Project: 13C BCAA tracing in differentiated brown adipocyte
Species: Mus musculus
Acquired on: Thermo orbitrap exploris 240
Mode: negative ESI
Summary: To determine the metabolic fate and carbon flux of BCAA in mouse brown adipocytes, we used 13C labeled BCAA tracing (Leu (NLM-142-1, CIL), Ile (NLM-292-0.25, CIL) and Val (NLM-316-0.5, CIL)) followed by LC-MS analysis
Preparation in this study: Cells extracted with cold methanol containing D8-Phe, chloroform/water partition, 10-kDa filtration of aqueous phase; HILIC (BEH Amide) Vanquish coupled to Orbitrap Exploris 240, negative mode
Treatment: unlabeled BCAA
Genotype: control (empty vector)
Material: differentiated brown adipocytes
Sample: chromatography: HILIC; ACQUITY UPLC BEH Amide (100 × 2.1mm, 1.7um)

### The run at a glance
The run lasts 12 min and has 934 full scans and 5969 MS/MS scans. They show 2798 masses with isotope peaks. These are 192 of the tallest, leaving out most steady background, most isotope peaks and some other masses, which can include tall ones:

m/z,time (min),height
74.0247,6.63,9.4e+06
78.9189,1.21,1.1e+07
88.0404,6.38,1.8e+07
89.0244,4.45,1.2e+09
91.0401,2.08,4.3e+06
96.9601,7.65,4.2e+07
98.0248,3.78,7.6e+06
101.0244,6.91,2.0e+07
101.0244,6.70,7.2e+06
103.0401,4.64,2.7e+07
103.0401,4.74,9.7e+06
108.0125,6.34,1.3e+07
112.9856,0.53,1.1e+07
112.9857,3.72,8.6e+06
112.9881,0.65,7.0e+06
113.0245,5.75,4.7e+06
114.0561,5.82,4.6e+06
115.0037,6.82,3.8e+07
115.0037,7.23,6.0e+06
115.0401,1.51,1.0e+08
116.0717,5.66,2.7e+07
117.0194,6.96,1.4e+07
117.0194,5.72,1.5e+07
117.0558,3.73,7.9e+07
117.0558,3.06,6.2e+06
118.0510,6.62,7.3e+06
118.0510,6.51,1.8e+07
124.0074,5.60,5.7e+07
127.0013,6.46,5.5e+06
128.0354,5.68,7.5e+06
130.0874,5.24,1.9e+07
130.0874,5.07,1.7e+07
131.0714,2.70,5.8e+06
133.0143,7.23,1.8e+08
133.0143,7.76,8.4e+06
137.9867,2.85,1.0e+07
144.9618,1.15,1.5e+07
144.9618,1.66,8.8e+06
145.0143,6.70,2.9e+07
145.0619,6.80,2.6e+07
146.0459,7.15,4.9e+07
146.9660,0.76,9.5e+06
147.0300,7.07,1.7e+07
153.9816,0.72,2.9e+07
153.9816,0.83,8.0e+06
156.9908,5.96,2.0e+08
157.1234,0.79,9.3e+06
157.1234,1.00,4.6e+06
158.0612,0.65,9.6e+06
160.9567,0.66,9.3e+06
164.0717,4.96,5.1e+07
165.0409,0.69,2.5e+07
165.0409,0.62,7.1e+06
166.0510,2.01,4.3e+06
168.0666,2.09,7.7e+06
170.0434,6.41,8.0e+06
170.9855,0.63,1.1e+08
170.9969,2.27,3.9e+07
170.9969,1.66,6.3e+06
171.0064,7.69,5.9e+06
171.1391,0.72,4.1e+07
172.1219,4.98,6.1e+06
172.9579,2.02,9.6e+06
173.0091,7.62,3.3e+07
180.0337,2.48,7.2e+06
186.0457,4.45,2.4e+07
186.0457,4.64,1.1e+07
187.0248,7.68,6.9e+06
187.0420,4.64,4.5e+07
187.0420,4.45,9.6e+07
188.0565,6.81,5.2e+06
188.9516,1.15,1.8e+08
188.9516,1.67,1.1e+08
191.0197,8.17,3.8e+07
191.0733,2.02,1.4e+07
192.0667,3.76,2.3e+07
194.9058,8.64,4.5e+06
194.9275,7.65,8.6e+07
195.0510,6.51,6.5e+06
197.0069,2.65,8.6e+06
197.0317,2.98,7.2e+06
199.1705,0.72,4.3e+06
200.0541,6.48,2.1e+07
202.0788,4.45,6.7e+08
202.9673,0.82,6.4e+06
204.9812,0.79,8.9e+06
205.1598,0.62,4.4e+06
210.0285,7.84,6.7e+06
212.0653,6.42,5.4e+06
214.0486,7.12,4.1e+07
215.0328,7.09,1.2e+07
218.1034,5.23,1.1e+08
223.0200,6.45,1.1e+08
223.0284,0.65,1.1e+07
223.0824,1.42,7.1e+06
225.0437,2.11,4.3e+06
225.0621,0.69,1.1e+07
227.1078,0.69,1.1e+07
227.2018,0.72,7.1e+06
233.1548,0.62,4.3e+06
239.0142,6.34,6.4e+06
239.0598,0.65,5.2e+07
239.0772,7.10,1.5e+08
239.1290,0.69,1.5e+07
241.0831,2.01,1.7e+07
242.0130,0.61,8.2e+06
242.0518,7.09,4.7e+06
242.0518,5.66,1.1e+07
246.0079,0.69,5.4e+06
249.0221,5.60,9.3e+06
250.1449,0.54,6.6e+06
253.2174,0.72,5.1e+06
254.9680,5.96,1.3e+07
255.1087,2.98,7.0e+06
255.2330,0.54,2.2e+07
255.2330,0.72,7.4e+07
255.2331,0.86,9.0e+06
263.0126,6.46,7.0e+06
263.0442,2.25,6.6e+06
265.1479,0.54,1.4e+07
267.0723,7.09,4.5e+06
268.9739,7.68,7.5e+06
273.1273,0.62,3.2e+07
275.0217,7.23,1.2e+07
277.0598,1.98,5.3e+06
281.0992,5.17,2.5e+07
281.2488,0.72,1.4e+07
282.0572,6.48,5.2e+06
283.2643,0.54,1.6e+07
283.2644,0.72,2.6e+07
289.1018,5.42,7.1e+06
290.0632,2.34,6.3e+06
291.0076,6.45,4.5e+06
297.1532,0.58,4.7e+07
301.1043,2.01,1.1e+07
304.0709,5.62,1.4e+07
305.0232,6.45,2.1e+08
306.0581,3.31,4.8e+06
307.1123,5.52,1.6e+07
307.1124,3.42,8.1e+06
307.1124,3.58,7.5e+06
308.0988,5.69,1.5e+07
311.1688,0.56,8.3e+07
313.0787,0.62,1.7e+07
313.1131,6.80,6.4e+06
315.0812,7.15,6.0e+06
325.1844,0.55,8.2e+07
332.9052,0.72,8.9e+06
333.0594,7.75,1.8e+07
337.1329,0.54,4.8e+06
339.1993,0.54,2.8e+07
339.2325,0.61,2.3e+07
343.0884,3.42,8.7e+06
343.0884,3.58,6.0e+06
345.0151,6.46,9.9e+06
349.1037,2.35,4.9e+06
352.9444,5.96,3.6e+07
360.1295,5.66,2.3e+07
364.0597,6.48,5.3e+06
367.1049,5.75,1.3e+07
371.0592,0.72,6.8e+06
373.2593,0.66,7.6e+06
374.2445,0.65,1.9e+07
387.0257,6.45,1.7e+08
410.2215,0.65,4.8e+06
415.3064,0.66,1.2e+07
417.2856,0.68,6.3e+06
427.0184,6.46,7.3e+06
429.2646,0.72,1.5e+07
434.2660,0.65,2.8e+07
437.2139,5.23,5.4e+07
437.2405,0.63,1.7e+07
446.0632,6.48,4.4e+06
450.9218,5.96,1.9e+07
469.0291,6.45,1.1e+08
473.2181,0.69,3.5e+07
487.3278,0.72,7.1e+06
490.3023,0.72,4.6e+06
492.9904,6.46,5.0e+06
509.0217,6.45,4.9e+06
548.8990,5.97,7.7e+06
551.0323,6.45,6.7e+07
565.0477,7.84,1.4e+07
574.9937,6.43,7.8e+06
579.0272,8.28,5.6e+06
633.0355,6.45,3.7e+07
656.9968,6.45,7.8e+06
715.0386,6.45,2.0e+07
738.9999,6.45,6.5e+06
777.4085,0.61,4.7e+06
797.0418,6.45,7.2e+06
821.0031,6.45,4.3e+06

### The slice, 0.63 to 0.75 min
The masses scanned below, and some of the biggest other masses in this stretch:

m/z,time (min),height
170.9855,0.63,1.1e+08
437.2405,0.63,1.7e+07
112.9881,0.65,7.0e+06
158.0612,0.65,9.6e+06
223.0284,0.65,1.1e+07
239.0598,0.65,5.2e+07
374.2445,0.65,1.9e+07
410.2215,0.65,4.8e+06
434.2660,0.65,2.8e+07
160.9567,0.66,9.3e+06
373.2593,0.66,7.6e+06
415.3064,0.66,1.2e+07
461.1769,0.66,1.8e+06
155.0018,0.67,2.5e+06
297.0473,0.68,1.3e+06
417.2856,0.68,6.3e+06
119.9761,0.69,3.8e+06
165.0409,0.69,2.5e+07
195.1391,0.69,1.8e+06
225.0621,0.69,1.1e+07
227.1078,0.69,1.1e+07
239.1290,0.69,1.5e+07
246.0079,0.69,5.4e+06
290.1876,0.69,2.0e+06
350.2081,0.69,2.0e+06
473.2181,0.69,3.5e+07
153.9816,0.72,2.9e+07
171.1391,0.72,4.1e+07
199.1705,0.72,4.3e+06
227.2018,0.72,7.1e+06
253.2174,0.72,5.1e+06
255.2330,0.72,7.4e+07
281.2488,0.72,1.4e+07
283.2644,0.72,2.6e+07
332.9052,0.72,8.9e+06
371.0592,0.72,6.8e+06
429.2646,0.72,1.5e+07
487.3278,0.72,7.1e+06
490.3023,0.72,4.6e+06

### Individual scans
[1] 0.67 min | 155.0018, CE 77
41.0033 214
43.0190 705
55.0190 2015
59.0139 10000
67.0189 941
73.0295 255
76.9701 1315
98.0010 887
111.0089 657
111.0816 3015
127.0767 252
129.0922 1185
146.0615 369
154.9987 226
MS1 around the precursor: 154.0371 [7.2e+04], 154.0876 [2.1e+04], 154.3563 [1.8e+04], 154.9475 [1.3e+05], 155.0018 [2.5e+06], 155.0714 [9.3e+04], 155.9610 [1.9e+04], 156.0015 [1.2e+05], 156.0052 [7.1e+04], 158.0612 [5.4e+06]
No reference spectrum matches. Formula: undetermined. Low-mass fragments fit 67.0189 C4H3O-, 59.0139 C2H3O2-, 43.0190 C2H3O-.

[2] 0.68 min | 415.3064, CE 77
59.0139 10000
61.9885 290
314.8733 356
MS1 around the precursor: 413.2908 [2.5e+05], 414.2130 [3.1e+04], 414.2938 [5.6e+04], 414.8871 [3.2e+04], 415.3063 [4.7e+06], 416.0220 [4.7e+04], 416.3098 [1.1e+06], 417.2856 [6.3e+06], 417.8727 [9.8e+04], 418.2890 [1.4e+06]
Tentative composition C23H43O6-.
Peaks:
  59.0139: C2H3O2-

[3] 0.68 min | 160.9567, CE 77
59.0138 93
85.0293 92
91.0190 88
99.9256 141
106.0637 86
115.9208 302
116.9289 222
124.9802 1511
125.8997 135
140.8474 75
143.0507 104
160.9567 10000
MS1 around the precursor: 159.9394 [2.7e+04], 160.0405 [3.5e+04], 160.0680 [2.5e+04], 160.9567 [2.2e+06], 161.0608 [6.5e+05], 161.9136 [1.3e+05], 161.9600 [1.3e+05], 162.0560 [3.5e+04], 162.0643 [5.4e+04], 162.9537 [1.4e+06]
Ion C6H3Cl2O-, likely [M-H]- of C6H4Cl2O; structure open.

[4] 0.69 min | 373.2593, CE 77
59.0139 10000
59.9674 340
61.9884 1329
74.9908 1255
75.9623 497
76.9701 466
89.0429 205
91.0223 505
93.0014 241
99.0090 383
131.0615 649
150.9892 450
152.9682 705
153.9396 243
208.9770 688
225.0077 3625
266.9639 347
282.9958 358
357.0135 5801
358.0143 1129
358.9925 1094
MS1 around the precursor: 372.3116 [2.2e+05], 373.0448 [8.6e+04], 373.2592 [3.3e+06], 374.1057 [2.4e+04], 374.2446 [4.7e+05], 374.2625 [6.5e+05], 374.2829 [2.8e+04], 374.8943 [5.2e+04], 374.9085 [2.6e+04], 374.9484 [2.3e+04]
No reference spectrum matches. Formula: undetermined. Low-mass fragments fit 131.0615 C8H7N2-, 59.0139 C2H3O2-.

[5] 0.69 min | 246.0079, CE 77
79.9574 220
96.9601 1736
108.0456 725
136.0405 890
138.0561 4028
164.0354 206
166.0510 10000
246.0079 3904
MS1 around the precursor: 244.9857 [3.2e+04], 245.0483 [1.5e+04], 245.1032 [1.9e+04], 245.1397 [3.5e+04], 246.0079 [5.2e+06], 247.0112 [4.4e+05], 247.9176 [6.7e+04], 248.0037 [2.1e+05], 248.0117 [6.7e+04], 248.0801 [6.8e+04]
Ion C8H8NO6S-, likely [M-H]- of C8H9NO6S; structure open.
Peaks:
  96.9601: HO4S-
  108.0456: C6H6NO-
  136.0405: C7H6NO2-
  138.0561: C7H8NO2-
  166.0510: C8H8NO3- (loss of SO3)
  246.0079: C8H8NO6S- precursor
Possible structures for C8H9NO6S [M-H]- (probability):
  Cc1ncc(CO)c(C=O)c1OS(=O)(=O)O, p=0.14
  something else, p=0.86

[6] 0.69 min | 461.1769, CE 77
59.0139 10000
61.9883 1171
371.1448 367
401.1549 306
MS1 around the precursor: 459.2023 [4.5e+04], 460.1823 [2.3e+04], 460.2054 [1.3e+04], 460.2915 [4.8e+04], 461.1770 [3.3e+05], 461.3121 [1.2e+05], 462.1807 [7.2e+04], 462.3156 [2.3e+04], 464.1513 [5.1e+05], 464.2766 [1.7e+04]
Level 4: C23H27ClFN4O3-.
Peaks:
  59.0139: C2H3O2-

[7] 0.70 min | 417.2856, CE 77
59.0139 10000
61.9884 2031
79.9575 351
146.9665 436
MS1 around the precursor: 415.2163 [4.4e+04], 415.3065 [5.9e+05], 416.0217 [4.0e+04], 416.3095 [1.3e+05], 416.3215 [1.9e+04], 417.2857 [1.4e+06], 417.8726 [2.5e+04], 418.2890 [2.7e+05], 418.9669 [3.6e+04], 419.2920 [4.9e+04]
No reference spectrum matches. Formula candidates: C22H41O7-, score 0.35. Low-mass fragments fit 59.0139 C2H3O2-.

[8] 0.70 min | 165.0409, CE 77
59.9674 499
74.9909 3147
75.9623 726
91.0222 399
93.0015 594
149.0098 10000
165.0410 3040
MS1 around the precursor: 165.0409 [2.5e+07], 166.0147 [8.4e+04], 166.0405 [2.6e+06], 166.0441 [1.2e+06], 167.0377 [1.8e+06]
Tentative composition C5H9O6-. Another ion of the same compound would help confirm this.
Peaks:
  149.0098: C4H5O6- (loss of CH4)
  165.0410: C5H9O6- precursor

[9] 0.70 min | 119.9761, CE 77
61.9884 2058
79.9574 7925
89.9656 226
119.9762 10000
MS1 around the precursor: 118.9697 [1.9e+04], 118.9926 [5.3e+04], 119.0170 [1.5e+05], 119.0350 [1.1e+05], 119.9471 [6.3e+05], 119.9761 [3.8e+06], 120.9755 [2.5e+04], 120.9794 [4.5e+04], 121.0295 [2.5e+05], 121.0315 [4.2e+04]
Ion formula C2H2NO3S-; adduct and structure open.

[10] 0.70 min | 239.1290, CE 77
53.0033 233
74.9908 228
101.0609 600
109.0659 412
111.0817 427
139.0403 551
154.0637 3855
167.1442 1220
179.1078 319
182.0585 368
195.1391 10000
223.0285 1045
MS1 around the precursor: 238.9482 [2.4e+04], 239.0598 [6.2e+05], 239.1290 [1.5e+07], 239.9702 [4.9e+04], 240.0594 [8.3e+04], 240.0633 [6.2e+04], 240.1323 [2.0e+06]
Ion C13H19O4-, likely [M-H]- of C13H20O4; structure open.
Peaks:
  101.0609: C5H9O2-
  109.0659: C7H9O-
  111.0817: C7H11O-
  139.0403: C7H7O3-
  154.0637: C8H10O3-•
  167.1442: C11H19O- (loss of C2O3)
  195.1391: C12H19O2- (loss of CO2)
Possible structures for C13H20O4 [M-H]- (probability):
  CC(C)CC(=O)C1=C(O)C(CC(C)C)OC1=O, p=0.07
  CC(C)(C)C(=O)C1(O)OC(=O)C=C1C(C)(C)C (in silico), p=0.07
  something else, p=0.86

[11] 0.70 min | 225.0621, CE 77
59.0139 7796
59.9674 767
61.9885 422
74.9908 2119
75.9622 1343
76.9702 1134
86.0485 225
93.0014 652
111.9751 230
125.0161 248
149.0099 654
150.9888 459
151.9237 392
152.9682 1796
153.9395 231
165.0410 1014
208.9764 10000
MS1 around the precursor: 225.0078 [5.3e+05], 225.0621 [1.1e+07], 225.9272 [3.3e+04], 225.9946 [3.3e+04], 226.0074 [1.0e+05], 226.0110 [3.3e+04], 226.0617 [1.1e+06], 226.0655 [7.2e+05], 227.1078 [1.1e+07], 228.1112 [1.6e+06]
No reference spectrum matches. Formula: undetermined. Losses from the precursor: C2H4O2 to 165.0410. Low-mass fragments fit 59.0139 C2H3O2-.

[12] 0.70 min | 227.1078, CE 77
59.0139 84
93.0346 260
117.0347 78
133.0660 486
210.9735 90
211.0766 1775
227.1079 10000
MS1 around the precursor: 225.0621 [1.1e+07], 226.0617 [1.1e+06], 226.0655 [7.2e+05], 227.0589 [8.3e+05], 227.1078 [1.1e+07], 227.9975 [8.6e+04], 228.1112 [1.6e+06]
Ion formula C15H15O2-; adduct and structure open. Likely class: Benzene and substituted derivatives.
Peaks:
  59.0139: C2H3O2-
  93.0346: C6H5O-
  117.0347: C8H5O-
  133.0660: C9H9O- (loss of C6H6O)
  211.0766: C14H11O2- (loss of CH4)
  227.1079: C15H15O2- precursor

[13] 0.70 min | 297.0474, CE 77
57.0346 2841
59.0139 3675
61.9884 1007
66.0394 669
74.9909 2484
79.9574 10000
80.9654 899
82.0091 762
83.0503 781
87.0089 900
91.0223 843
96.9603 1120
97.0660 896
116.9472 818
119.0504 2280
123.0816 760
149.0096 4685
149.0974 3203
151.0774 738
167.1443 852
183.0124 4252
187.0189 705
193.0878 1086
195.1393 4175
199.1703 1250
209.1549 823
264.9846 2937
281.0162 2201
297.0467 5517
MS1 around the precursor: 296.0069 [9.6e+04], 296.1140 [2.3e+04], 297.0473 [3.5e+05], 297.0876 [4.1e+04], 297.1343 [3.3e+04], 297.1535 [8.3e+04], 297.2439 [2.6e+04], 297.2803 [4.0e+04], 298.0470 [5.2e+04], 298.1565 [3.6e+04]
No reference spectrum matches. Formula candidates: C10H17O6S2-, score 0.76. If C10H17O6S2-: fragments: 281.0162 C9H13O6S2-, 183.0124 C8H7O3S-, 151.0774 C9H11O2-, 149.0974 C10H13O-, 123.0816 C8H11O-, 119.0504 C8H7O-, 116.9472 C3HOS2-, 97.0660 C6H9O-, 96.9603 HO4S-, 91.0223 C3H7OS-, 87.0089 C3H3O3-, 83.0503 C5H7O-, 80.9654 HO3S-, 74.9909 C2H3OS-, 59.0139 C2H3O2-, 57.0346 C3H5O-.

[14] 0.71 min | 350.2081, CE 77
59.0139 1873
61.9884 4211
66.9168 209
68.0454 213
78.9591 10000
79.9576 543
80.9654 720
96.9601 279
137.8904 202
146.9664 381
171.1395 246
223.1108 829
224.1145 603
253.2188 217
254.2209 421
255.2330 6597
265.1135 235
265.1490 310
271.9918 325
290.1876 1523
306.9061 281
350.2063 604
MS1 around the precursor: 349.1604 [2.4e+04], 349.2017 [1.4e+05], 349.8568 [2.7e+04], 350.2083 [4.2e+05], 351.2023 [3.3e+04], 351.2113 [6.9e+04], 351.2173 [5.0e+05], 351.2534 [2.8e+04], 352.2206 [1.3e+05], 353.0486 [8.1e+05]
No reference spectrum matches. Formula: undetermined. Losses from the precursor: C2H4O2 to 290.1876. Low-mass fragments fit 59.0139 C2H3O2-.

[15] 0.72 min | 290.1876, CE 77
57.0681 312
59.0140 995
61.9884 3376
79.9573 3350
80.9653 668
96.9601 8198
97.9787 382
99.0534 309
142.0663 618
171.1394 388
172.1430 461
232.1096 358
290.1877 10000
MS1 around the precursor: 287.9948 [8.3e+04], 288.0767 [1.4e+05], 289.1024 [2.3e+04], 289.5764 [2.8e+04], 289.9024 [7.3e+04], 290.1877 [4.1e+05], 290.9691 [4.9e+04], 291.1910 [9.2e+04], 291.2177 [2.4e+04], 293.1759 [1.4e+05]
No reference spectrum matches. Formula: undetermined. Low-mass fragments fit 142.0663 C10H8N-, 59.0140 C2H3O2-.

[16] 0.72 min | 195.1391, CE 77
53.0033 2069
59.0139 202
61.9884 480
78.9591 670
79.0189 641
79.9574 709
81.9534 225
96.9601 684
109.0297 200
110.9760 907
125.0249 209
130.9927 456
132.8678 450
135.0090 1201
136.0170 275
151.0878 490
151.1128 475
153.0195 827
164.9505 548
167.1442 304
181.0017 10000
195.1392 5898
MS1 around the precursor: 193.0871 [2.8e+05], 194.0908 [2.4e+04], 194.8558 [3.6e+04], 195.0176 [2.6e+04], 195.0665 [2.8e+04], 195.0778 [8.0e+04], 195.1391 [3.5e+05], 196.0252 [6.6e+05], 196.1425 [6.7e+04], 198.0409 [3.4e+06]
Comes out with scan 10, whose fragments include this mass, so it may be a piece broken off in the ion source. Without that clue: Ion C12H19O2-, likely [M-H]- of C12H20O2; structure open. Much of the strong signal is not assigned to this ion.

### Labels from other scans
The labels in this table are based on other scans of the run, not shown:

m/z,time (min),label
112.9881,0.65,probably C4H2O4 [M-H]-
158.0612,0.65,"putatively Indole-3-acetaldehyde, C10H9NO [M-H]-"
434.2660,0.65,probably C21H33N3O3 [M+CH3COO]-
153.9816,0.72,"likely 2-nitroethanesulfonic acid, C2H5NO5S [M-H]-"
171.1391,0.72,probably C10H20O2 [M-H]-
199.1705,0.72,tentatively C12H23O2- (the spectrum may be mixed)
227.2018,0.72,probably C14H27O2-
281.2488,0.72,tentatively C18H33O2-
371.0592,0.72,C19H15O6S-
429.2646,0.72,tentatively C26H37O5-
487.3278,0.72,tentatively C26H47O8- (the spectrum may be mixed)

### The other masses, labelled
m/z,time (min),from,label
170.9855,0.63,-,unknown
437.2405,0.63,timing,probably [M+NO3]- of the molecule that gives 434.2660 (C21H33N3O3)
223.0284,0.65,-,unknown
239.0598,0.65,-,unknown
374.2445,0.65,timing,probably [M-H]- of the molecule that gives 434.2660 (C21H33N3O3)
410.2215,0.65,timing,probably [M+Cl]- of the molecule that gives 434.2660 (C21H33N3O3)
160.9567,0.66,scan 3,probably C6H4Cl2O [M-H]-
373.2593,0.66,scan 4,unknown
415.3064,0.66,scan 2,tentatively C23H43O6-
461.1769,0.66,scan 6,C23H27ClFN4O3-
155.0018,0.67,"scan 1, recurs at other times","unknown (perhaps background, or a peak's tail)"
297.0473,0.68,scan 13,unknown
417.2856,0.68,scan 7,unknown
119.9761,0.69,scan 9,C2H2NO3S-
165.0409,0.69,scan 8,tentatively C5H9O6-
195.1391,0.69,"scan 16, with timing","C12H19O2-, probably an in-source fragment of the molecule that gives 239.1290 (C13H20O4)"
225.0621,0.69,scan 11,unknown
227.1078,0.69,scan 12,C15H15O2-
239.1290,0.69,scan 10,probably C13H20O4 [M-H]-
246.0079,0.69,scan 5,probably C8H9NO6S [M-H]-
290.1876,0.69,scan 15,unknown
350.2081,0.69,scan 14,unknown
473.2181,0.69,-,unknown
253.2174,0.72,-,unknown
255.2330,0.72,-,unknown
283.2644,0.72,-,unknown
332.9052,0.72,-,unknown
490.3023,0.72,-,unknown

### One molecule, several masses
- At 0.65 min, 4 masses probably come from one molecule, C21H33N3O3: 434.2660 [M+CH3COO]-, 374.2445 [M-H]-, 410.2215 [M+Cl]- and 437.2405 [M+NO3]-.
- At 0.69 min, 2 masses probably come from one molecule, C13H20O4: 239.1290 [M-H]- and 195.1391 fragment.